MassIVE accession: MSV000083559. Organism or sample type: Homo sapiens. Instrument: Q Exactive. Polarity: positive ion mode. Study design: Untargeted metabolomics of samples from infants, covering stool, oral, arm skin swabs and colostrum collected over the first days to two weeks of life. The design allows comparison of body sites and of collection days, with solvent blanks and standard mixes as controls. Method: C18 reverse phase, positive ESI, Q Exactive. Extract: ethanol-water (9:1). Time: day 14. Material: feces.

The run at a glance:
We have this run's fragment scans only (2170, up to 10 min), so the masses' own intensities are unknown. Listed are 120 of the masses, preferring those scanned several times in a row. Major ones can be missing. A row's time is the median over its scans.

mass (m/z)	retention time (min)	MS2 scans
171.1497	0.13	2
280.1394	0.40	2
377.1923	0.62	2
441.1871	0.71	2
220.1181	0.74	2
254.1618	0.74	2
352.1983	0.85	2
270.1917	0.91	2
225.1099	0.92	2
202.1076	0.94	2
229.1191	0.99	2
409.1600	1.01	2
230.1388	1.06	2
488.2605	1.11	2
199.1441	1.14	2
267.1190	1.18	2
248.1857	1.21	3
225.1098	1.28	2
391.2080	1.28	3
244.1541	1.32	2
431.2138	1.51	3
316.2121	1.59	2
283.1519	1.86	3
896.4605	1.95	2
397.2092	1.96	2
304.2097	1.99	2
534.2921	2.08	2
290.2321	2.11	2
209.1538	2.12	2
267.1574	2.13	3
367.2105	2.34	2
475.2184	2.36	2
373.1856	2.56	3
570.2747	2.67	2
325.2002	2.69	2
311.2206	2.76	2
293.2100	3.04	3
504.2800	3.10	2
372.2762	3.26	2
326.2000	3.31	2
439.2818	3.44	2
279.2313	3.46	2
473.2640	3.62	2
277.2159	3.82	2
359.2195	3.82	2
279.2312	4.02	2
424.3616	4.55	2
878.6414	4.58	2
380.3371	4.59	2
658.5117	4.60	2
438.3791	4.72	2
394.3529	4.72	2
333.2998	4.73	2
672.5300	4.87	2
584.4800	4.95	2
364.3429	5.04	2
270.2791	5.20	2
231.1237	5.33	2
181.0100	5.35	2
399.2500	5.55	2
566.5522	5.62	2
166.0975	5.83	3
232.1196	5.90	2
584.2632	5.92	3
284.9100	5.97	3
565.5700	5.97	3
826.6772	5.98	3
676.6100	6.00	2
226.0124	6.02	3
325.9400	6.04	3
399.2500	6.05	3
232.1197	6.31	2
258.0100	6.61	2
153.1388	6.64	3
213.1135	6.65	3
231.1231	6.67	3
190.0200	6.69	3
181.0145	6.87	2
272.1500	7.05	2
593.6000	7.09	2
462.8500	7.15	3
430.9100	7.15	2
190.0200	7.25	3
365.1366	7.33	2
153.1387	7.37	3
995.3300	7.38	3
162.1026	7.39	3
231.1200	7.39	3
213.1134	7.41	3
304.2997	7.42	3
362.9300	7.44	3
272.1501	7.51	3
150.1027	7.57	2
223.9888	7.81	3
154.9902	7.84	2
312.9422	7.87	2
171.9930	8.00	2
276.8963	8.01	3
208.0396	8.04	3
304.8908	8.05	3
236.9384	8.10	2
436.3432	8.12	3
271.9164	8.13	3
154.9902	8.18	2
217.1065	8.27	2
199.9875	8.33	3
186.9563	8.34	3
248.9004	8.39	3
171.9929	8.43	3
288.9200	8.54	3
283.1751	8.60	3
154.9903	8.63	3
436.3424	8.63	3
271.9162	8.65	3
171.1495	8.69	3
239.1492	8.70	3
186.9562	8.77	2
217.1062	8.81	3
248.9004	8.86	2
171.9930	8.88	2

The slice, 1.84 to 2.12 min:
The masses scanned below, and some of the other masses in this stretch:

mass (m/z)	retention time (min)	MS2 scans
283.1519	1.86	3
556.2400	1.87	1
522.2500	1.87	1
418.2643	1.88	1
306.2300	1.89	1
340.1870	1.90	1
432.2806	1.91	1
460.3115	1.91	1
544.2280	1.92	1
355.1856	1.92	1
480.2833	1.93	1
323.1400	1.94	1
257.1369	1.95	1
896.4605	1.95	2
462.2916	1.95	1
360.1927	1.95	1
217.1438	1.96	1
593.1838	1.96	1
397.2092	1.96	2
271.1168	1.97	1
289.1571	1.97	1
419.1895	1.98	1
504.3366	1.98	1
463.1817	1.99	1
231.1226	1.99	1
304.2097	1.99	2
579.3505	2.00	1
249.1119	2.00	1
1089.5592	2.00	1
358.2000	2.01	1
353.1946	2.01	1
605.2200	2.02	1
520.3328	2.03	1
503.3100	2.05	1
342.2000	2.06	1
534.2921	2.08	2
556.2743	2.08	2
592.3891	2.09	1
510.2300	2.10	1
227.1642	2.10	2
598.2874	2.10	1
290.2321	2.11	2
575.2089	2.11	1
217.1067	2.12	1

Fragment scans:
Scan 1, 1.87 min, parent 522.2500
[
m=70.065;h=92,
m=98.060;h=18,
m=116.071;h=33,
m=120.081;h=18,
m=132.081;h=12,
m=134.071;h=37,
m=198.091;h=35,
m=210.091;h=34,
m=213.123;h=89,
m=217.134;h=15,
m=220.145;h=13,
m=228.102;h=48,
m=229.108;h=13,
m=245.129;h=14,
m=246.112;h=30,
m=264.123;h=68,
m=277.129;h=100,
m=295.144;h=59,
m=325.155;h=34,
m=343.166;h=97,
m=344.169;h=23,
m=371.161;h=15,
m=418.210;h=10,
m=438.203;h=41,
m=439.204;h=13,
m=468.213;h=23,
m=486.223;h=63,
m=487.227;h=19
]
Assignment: Fragments with one fitting formula: 132.081 C9H10N+, 120.081 C8H10N+, 116.071 C5H10NO2+, 70.065 C4H8N+. Possible markers: 120.081 (phenylalanine immonium), 70.065 (proline immonium).

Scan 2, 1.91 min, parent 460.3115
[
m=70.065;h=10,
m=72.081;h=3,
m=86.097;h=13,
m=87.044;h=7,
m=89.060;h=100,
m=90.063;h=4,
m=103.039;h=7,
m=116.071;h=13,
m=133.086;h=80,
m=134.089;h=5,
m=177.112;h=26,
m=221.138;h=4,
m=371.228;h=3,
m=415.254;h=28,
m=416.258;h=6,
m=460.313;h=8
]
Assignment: Tentatively PEG-10EO, CCOCCOCCOCCOCCOCCOCCOCCOCCOCCO (C20H42O10, [M+NH4]+).
Annotated peaks:
- m/z 87.044 C4H7O2+
- m/z 89.060 C4H9O2+
- m/z 103.039 C4H7O3+
- m/z 133.086 C6H13O3+
- m/z 177.112 C8H17O4+
- m/z 221.138 C10H21O5+
- m/z 415.254 C18H39O10+ (loss of C2H7N)
- m/z 460.313 C20H46NO10+ (precursor)
Candidates for C20H42O10 [M+NH4]+, with the chance of each:
- 0.54 PEG-10EO, CCOCCOCCOCCOCCOCCOCCOCCOCCOCCO
- 0.46 other

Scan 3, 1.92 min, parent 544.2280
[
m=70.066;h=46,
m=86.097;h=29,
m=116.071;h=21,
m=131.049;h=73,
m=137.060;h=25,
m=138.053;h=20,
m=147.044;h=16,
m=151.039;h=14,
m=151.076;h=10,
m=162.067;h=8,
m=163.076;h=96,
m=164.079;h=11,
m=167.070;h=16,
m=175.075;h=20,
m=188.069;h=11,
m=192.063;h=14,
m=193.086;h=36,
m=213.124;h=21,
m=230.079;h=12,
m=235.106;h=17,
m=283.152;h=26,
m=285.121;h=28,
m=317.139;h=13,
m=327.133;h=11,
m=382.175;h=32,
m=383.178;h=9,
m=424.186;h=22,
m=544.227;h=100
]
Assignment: Likely formula C25H35N3O9 ([M+Na]+, ion C25H35N3NaO9+). This ion alone may not settle the call.
Annotated peaks:
- m/z 70.066 C4H8N+
- m/z 86.097 C5H12N+
- m/z 116.071 C5H10NO2+
- m/z 131.049 C9H7O+
- m/z 137.060 C8H9O2+
- m/z 138.053 C5H9NNaO2+
- m/z 147.044 C9H7O2+
- m/z 151.039 C8H7O3+
- m/z 151.076 C9H11O2+
- m/z 162.067 C8H8N3O+
- m/z 163.076 C10H11O2+
- m/z 167.070 C9H11O3+
- m/z 175.075 C11H11O2+
- m/z 188.069 C9H11NNaO2+
- m/z 192.063 C8H11NNaO3+
- m/z 193.086 C11H13O3+
- m/z 213.124 C10H17N2O3+
- m/z 230.079 C11H13NNaO3+
- m/z 235.106 C10H16N2NaO3+
- m/z 285.121 C14H18N2NaO3+
- m/z 317.139 C18H21O5+
- m/z 382.175 C19H25N3NaO4+
- m/z 544.227 C25H35N3NaO9+ (precursor)

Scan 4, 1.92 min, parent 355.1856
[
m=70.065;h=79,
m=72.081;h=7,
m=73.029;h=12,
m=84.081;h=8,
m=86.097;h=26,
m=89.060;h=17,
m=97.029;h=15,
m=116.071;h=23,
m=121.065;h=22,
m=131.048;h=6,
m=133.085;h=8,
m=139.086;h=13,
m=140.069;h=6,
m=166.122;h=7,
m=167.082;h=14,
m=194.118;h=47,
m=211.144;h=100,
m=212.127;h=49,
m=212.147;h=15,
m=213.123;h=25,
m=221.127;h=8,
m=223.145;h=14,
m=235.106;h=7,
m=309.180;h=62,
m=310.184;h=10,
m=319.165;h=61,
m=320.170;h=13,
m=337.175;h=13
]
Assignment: Precursor loses H2O to 337.175, 2 H2O to 319.165, CH2O2 to 309.180, C5H8O4 to 223.145. Formula candidates: C17H27N2O6+, score 0.83. If right, neutral C17H26N2O6, [M+H]+. If C17H27N2O6+: assigned ions: 337.175 C17H25N2O5+, 319.165 C17H23N2O4+, 309.180 C16H25N2O4+, 223.145 C12H19N2O2+, 213.123 C10H17N2O3+, 211.144 C11H19N2O2+, 194.118 C11H16NO2+, 167.082 C8H11N2O2+, 166.122 C10H16NO+, 139.086 C7H11N2O+, 131.048 C9H7O+, 121.065 C8H9O+, 116.071 C5H10NO2+, 97.029 C5H5O2+, 89.060 C4H9O2+, 86.097 C5H12N+, 84.081 C5H10N+, 73.029 C3H5O2+, 72.081 C4H10N+, 70.065 C4H8N+.

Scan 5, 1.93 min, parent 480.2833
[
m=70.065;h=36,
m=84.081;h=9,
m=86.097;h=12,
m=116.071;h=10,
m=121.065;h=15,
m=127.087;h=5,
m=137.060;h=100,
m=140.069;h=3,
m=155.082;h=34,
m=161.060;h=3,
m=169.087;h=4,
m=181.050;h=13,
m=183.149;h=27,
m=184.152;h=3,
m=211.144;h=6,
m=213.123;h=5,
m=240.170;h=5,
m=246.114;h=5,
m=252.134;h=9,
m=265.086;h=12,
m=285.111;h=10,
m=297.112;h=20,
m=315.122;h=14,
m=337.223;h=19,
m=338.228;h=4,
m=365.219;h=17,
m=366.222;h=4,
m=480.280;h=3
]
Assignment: Fragments with one fitting formula: 116.071 C5H10NO2+, 86.097 C5H12N+, 84.081 C5H10N+, 70.065 C4H8N+. Possible markers: 70.065 (proline immonium).

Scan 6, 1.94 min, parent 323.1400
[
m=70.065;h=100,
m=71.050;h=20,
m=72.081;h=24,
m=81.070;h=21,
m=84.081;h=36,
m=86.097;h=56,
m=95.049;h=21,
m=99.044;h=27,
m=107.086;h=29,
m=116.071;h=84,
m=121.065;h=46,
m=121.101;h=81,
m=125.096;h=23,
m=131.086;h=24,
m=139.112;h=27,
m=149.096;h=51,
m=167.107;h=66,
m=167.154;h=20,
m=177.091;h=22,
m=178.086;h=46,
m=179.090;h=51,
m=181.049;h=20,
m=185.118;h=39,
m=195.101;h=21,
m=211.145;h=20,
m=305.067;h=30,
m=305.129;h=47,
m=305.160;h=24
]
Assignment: Precursor loses H2O to 305.129. Fragments with one fitting formula: 167.154 C10H19N2+, 131.086 C10H11+, 121.101 C9H13+, 116.071 C5H10NO2+, 107.086 C8H11+, 86.097 C5H12N+, 84.081 C5H10N+, 81.070 C6H9+, 72.081 C4H10N+, 71.050 C4H7O+, 70.065 C4H8N+. Possible markers: 86.097 (leucine or isoleucine immonium), 84.081 (lysine or pipecolate immonium), 70.065 (proline immonium). Formula candidates: C19H19N2O3+, score 0.37.

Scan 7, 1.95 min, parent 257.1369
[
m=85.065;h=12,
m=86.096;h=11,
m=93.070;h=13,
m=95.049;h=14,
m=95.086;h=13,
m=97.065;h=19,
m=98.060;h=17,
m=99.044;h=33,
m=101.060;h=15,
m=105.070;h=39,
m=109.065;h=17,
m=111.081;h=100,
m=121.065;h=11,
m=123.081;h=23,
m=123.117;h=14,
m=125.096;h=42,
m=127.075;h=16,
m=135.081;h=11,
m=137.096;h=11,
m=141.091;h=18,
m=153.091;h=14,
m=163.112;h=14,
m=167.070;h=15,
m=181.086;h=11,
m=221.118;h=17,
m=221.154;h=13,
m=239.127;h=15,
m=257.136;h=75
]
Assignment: Precursor loses H2O to 239.127. Fragments with one fitting formula: 137.096 C9H13O+, 123.117 C9H15+, 105.070 C8H9+, 95.086 C7H11+, 93.070 C7H9+, 86.096 C5H12N+, 85.065 C5H9O+.

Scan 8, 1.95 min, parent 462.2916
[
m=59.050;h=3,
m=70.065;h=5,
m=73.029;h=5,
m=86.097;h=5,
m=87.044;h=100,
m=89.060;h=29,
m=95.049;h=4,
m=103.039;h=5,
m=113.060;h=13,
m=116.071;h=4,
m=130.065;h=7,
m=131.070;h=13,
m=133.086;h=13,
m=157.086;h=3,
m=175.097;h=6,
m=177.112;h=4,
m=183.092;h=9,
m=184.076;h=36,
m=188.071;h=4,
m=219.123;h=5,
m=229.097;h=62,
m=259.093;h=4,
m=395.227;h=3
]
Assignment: Fragments with one fitting formula: 130.065 C9H8N+, 89.060 C4H9O2+, 87.044 C4H7O2+, 70.065 C4H8N+. Possible markers: 89.060 (polyethylene glycol unit).

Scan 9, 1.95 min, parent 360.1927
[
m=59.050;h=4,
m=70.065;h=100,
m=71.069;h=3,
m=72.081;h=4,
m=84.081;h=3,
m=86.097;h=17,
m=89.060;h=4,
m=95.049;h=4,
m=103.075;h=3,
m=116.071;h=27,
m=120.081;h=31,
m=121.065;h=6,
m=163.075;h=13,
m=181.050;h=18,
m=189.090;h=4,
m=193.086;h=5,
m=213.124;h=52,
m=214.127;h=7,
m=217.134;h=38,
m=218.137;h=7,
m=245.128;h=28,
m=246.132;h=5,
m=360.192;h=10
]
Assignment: [M+H]+ of C19H25N3O4; probably Phe-Pro-Pro, NC(Cc1ccccc1)C(=O)N1CCCC1C(=O)N1CCCC1C(=O)O or a near isomer.
Annotated peaks:
- m/z 70.065 C4H8N+
- m/z 86.097 C5H12N+
- m/z 116.071 C5H10NO2+
- m/z 120.081 C8H10N+
- m/z 121.065 C8H9O+
- m/z 163.075 C10H11O2+
- m/z 181.050 C9H9O4+
- m/z 193.086 C11H13O3+
- m/z 213.124 C10H17N2O3+
- m/z 217.134 C13H17N2O+
- m/z 245.128 C14H17N2O2+
- m/z 360.192 C19H26N3O4+ (precursor)

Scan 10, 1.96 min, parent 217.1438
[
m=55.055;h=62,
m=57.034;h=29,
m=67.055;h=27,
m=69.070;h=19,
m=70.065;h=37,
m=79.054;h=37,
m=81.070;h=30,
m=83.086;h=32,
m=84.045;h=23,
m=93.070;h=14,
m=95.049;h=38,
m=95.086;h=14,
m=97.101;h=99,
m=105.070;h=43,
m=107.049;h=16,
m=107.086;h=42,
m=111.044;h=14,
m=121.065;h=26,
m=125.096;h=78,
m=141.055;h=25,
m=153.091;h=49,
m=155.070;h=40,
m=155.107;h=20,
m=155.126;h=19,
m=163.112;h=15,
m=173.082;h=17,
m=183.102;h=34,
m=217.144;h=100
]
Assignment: Precursor loses 3 H2O to 163.112. Fragments with one fitting formula: 155.107 C9H15O2+, 97.101 C7H13+, 95.086 C7H11+, 83.086 C6H11+, 81.070 C6H9+, 70.065 C4H8N+, 69.070 C5H9+, 67.055 C5H7+, 57.034 C3H5O+, 55.055 C4H7+. Possible markers: 70.065 (proline immonium).

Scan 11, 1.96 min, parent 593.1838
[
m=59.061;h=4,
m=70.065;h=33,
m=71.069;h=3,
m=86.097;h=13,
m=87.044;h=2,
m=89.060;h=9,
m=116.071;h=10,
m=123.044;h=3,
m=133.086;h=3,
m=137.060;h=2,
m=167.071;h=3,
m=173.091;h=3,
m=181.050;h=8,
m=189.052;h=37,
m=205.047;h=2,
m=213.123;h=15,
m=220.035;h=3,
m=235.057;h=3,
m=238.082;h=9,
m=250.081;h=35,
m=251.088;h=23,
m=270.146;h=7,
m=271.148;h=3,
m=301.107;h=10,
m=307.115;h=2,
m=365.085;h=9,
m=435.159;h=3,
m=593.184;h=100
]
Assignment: Fragments with one fitting formula: 173.091 C7H13N2O3+, 116.071 C5H10NO2+, 89.060 C4H9O2+, 87.044 C4H7O2+, 86.097 C5H12N+, 70.065 C4H8N+, 59.061 C2H7N2+. Possible markers: 89.060 (polyethylene glycol unit), 86.097 (leucine or isoleucine immonium), 70.065 (proline immonium).

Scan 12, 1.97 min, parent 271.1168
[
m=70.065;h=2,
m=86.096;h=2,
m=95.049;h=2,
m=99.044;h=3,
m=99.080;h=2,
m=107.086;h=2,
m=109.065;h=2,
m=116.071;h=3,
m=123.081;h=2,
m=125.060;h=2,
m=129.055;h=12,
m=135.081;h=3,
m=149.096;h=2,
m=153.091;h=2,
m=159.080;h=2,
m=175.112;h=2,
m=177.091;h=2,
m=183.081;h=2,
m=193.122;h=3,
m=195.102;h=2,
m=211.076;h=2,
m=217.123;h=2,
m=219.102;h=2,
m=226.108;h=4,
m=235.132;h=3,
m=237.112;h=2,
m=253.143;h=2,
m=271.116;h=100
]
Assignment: Precursor loses C6H10O4 to 125.060, C6H10O5 to 109.065. Fragments with one fitting formula: 125.060 C7H9O2+, 123.081 C8H11O+, 116.071 C5H10NO2+, 107.086 C8H11+, 86.096 C5H12N+, 70.065 C4H8N+. Possible markers: 86.096 (leucine or isoleucine immonium), 70.065 (proline immonium).

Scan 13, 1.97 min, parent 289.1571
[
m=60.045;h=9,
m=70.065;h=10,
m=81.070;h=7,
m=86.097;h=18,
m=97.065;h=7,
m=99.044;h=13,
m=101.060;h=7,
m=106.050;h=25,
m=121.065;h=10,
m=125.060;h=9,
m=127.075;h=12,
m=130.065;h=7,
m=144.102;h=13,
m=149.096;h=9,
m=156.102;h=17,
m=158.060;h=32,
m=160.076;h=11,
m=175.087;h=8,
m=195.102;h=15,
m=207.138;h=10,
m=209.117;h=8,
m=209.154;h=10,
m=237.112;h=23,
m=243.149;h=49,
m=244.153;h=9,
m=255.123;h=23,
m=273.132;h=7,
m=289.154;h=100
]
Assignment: Fragments with one fitting formula: 121.065 C8H9O+, 106.050 C3H8NO3+, 86.097 C5H12N+, 81.070 C6H9+, 70.065 C4H8N+, 60.045 C2H6NO+. Possible markers: 86.097 (leucine or isoleucine immonium), 70.065 (proline immonium).

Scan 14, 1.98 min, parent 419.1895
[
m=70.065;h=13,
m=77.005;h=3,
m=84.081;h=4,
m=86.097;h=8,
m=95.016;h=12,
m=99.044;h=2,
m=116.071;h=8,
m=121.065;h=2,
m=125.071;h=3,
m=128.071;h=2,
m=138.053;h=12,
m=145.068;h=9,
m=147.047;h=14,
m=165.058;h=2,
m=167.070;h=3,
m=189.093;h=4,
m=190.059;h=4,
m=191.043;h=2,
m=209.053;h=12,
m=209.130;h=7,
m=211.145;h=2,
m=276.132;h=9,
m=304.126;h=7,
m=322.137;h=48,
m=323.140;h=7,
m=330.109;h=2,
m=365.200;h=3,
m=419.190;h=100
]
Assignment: Best ion formula, uncertain: C18H28N4NaO6+.
Annotated peaks:
- m/z 70.065 C4H8N+
- m/z 84.081 C5H10N+
- m/z 86.097 C5H12N+
- m/z 116.071 C5H10NO2+
- m/z 121.065 C8H9O+
- m/z 125.071 C6H9N2O+
- m/z 128.071 C6H10NO2+
- m/z 138.053 C5H9NNaO2+
- m/z 167.070 C9H11O3+
- m/z 190.059 C7H9N3NaO2+
- m/z 209.053 C7H10N2NaO4+
- m/z 276.132 C12H19N3NaO3+
- m/z 304.126 C13H19N3NaO4+
- m/z 322.137 C13H21N3NaO5+ (loss of C5H7NO)
- m/z 419.190 C18H28N4NaO6+ (precursor)
Candidates for C18H28N4O6 [M+Na]+, with the chance of each:
- 0.06 O=C(O)C(CO)NC(=O)C1CCCN1C(=O)C1CCCN1C(=O)C1CCCN1
- 0.05 NC(CO)C(=O)N1CCCC1C(=O)N1CCCC1C(=O)N1CCCC1C(=O)O
- 0.04 O=C(O)C1CCCN1C(=O)C(CO)NC(=O)C1CCCN1C(=O)C1CCCN1 (in silico)
- 0.85 other

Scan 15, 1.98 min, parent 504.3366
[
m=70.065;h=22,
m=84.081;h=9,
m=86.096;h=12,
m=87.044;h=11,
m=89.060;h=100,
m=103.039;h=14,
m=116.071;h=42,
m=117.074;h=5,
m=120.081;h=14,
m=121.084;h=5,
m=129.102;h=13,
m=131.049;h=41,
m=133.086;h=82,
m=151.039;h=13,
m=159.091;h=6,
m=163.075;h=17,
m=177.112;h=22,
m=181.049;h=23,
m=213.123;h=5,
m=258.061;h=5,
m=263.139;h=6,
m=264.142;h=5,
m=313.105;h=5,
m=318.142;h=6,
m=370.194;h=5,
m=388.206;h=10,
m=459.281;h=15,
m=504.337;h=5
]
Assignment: Best ion formula, uncertain: C22H50NO11+. A better scan would help confirm this.
Annotated peaks:
- m/z 87.044 C4H7O2+
- m/z 89.060 C4H9O2+
- m/z 103.039 C4H7O3+
- m/z 131.049 C9H7O+
- m/z 133.086 C6H13O3+
- m/z 151.039 C8H7O3+
- m/z 163.075 C10H11O2+
- m/z 177.112 C8H17O4+
- m/z 181.049 C9H9O4+
- m/z 459.281 C20H43O11+ (loss of C2H7N)
- m/z 504.337 C22H50NO11+ (precursor)

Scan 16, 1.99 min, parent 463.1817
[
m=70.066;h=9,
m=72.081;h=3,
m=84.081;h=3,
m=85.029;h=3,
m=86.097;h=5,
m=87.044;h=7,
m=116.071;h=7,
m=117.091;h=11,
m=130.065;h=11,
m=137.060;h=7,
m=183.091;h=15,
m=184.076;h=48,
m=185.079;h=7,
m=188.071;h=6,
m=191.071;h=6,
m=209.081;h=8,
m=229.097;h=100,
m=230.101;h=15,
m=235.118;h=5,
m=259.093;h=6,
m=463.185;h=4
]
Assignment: Fragments with one fitting formula: 130.065 C9H8N+, 116.071 C5H10NO2+, 87.044 C4H7O2+, 86.097 C5H12N+, 70.066 C4H8N+. Formula candidates: C21H27N4O8+, score 0.49.

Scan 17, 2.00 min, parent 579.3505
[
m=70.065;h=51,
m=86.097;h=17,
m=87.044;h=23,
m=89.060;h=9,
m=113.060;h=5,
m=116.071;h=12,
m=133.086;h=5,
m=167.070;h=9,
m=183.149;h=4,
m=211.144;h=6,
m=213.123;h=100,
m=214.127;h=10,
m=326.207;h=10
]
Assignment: Fragments with one fitting formula: 116.071 C5H10NO2+, 89.060 C4H9O2+, 87.044 C4H7O2+, 86.097 C5H12N+, 70.065 C4H8N+. Possible markers: 86.097 (leucine or isoleucine immonium), 70.065 (proline immonium).

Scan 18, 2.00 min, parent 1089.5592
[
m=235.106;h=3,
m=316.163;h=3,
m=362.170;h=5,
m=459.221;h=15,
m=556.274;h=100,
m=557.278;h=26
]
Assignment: Ion formula C52H78N10NaO14+; adduct and structure open. This ion alone may not settle the call. Much of the strong signal is not assigned to this ion.

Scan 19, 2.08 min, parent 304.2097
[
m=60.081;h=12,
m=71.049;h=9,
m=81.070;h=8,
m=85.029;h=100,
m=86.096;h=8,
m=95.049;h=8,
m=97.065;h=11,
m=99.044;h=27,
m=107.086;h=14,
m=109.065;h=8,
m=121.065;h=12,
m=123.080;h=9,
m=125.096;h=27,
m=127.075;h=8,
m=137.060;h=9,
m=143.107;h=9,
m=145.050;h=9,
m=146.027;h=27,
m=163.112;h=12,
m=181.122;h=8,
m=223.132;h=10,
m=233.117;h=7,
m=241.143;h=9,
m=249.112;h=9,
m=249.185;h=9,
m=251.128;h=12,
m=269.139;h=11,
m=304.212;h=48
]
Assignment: Fragments with one fitting formula: 107.086 C8H11+, 95.049 C6H7O+, 86.096 C5H12N+, 85.029 C4H5O2+, 81.070 C6H9+, 71.049 C4H7O+, 60.081 C3H10N+. Possible markers: 85.029 (the acylcarnitine marker).

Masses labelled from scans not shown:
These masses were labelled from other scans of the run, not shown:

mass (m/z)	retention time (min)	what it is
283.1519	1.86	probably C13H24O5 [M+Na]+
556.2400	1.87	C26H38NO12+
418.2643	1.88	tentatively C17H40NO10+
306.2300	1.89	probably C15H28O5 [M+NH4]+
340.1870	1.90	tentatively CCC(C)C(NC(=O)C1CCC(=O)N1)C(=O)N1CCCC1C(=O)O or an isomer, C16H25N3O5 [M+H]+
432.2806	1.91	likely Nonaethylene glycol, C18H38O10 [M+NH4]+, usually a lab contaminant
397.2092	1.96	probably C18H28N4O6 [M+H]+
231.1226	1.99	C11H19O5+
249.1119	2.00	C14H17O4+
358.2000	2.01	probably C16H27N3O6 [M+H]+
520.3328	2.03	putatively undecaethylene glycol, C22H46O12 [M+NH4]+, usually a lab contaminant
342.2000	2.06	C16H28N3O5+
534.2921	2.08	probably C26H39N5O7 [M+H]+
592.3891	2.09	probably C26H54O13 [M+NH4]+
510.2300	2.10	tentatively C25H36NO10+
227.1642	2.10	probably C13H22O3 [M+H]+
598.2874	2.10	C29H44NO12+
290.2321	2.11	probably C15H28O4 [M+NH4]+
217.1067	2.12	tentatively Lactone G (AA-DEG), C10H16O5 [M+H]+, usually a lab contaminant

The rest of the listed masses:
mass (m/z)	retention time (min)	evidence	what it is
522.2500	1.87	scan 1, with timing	probably [M+H]+ of the molecule that gives 544.2280 (C25H35N3O9)
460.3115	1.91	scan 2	tentatively PEG-10EO, C20H42O10 [M+NH4]+, usually a lab contaminant
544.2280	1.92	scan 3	probably C25H35N3O9 [M+Na]+
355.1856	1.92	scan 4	unknown
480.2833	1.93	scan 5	unknown
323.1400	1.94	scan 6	unknown
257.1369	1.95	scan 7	unknown
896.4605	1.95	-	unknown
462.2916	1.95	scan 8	unknown
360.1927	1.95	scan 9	likely Phe-Pro-Pro or an isomer, C19H25N3O4 [M+H]+
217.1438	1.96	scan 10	unknown
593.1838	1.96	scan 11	unknown
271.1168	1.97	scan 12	unknown
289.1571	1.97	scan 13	unknown
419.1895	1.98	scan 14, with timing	probably [M+Na]+ of the molecule that gives 397.2092 (C18H28N4O6)
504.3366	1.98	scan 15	tentatively C22H50NO11+, in a PEG-type series, so probably a contaminant
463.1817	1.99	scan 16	unknown
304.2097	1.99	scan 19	unknown
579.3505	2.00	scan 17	unknown
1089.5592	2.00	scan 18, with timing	probably [2M+Na]+ of the molecule that gives 534.2921 (C26H39N5O7)
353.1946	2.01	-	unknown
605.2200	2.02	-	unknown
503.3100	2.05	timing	probably [M+H]+ of the molecule that gives 520.3328 (putatively undecaethylene glycol), usually a lab contaminant
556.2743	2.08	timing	probably [M+Na]+ of the molecule that gives 534.2921 (C26H39N5O7)
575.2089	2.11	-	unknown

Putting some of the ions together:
- At 1.92 min, 2 masses probably come from one molecule, C25H35N3O9: 544.2280 [M+Na]+ and 522.2500 [M+H]+.
- At 1.96 min, 2 masses probably come from one molecule, C18H28N4O6: 397.2092 [M+H]+ and 419.1895 [M+Na]+.
- At 2.03 min, 2 masses probably come from one molecule, putatively undecaethylene glycol (C22H46O12), usually a lab contaminant: 520.3328 [M+NH4]+ and 503.3100 [M+H]+.
- At 2.08 min, 3 masses probably come from one molecule, C26H39N5O7: 534.2921 [M+H]+, 556.2743 [M+Na]+ and 1089.5592 [2M+Na]+.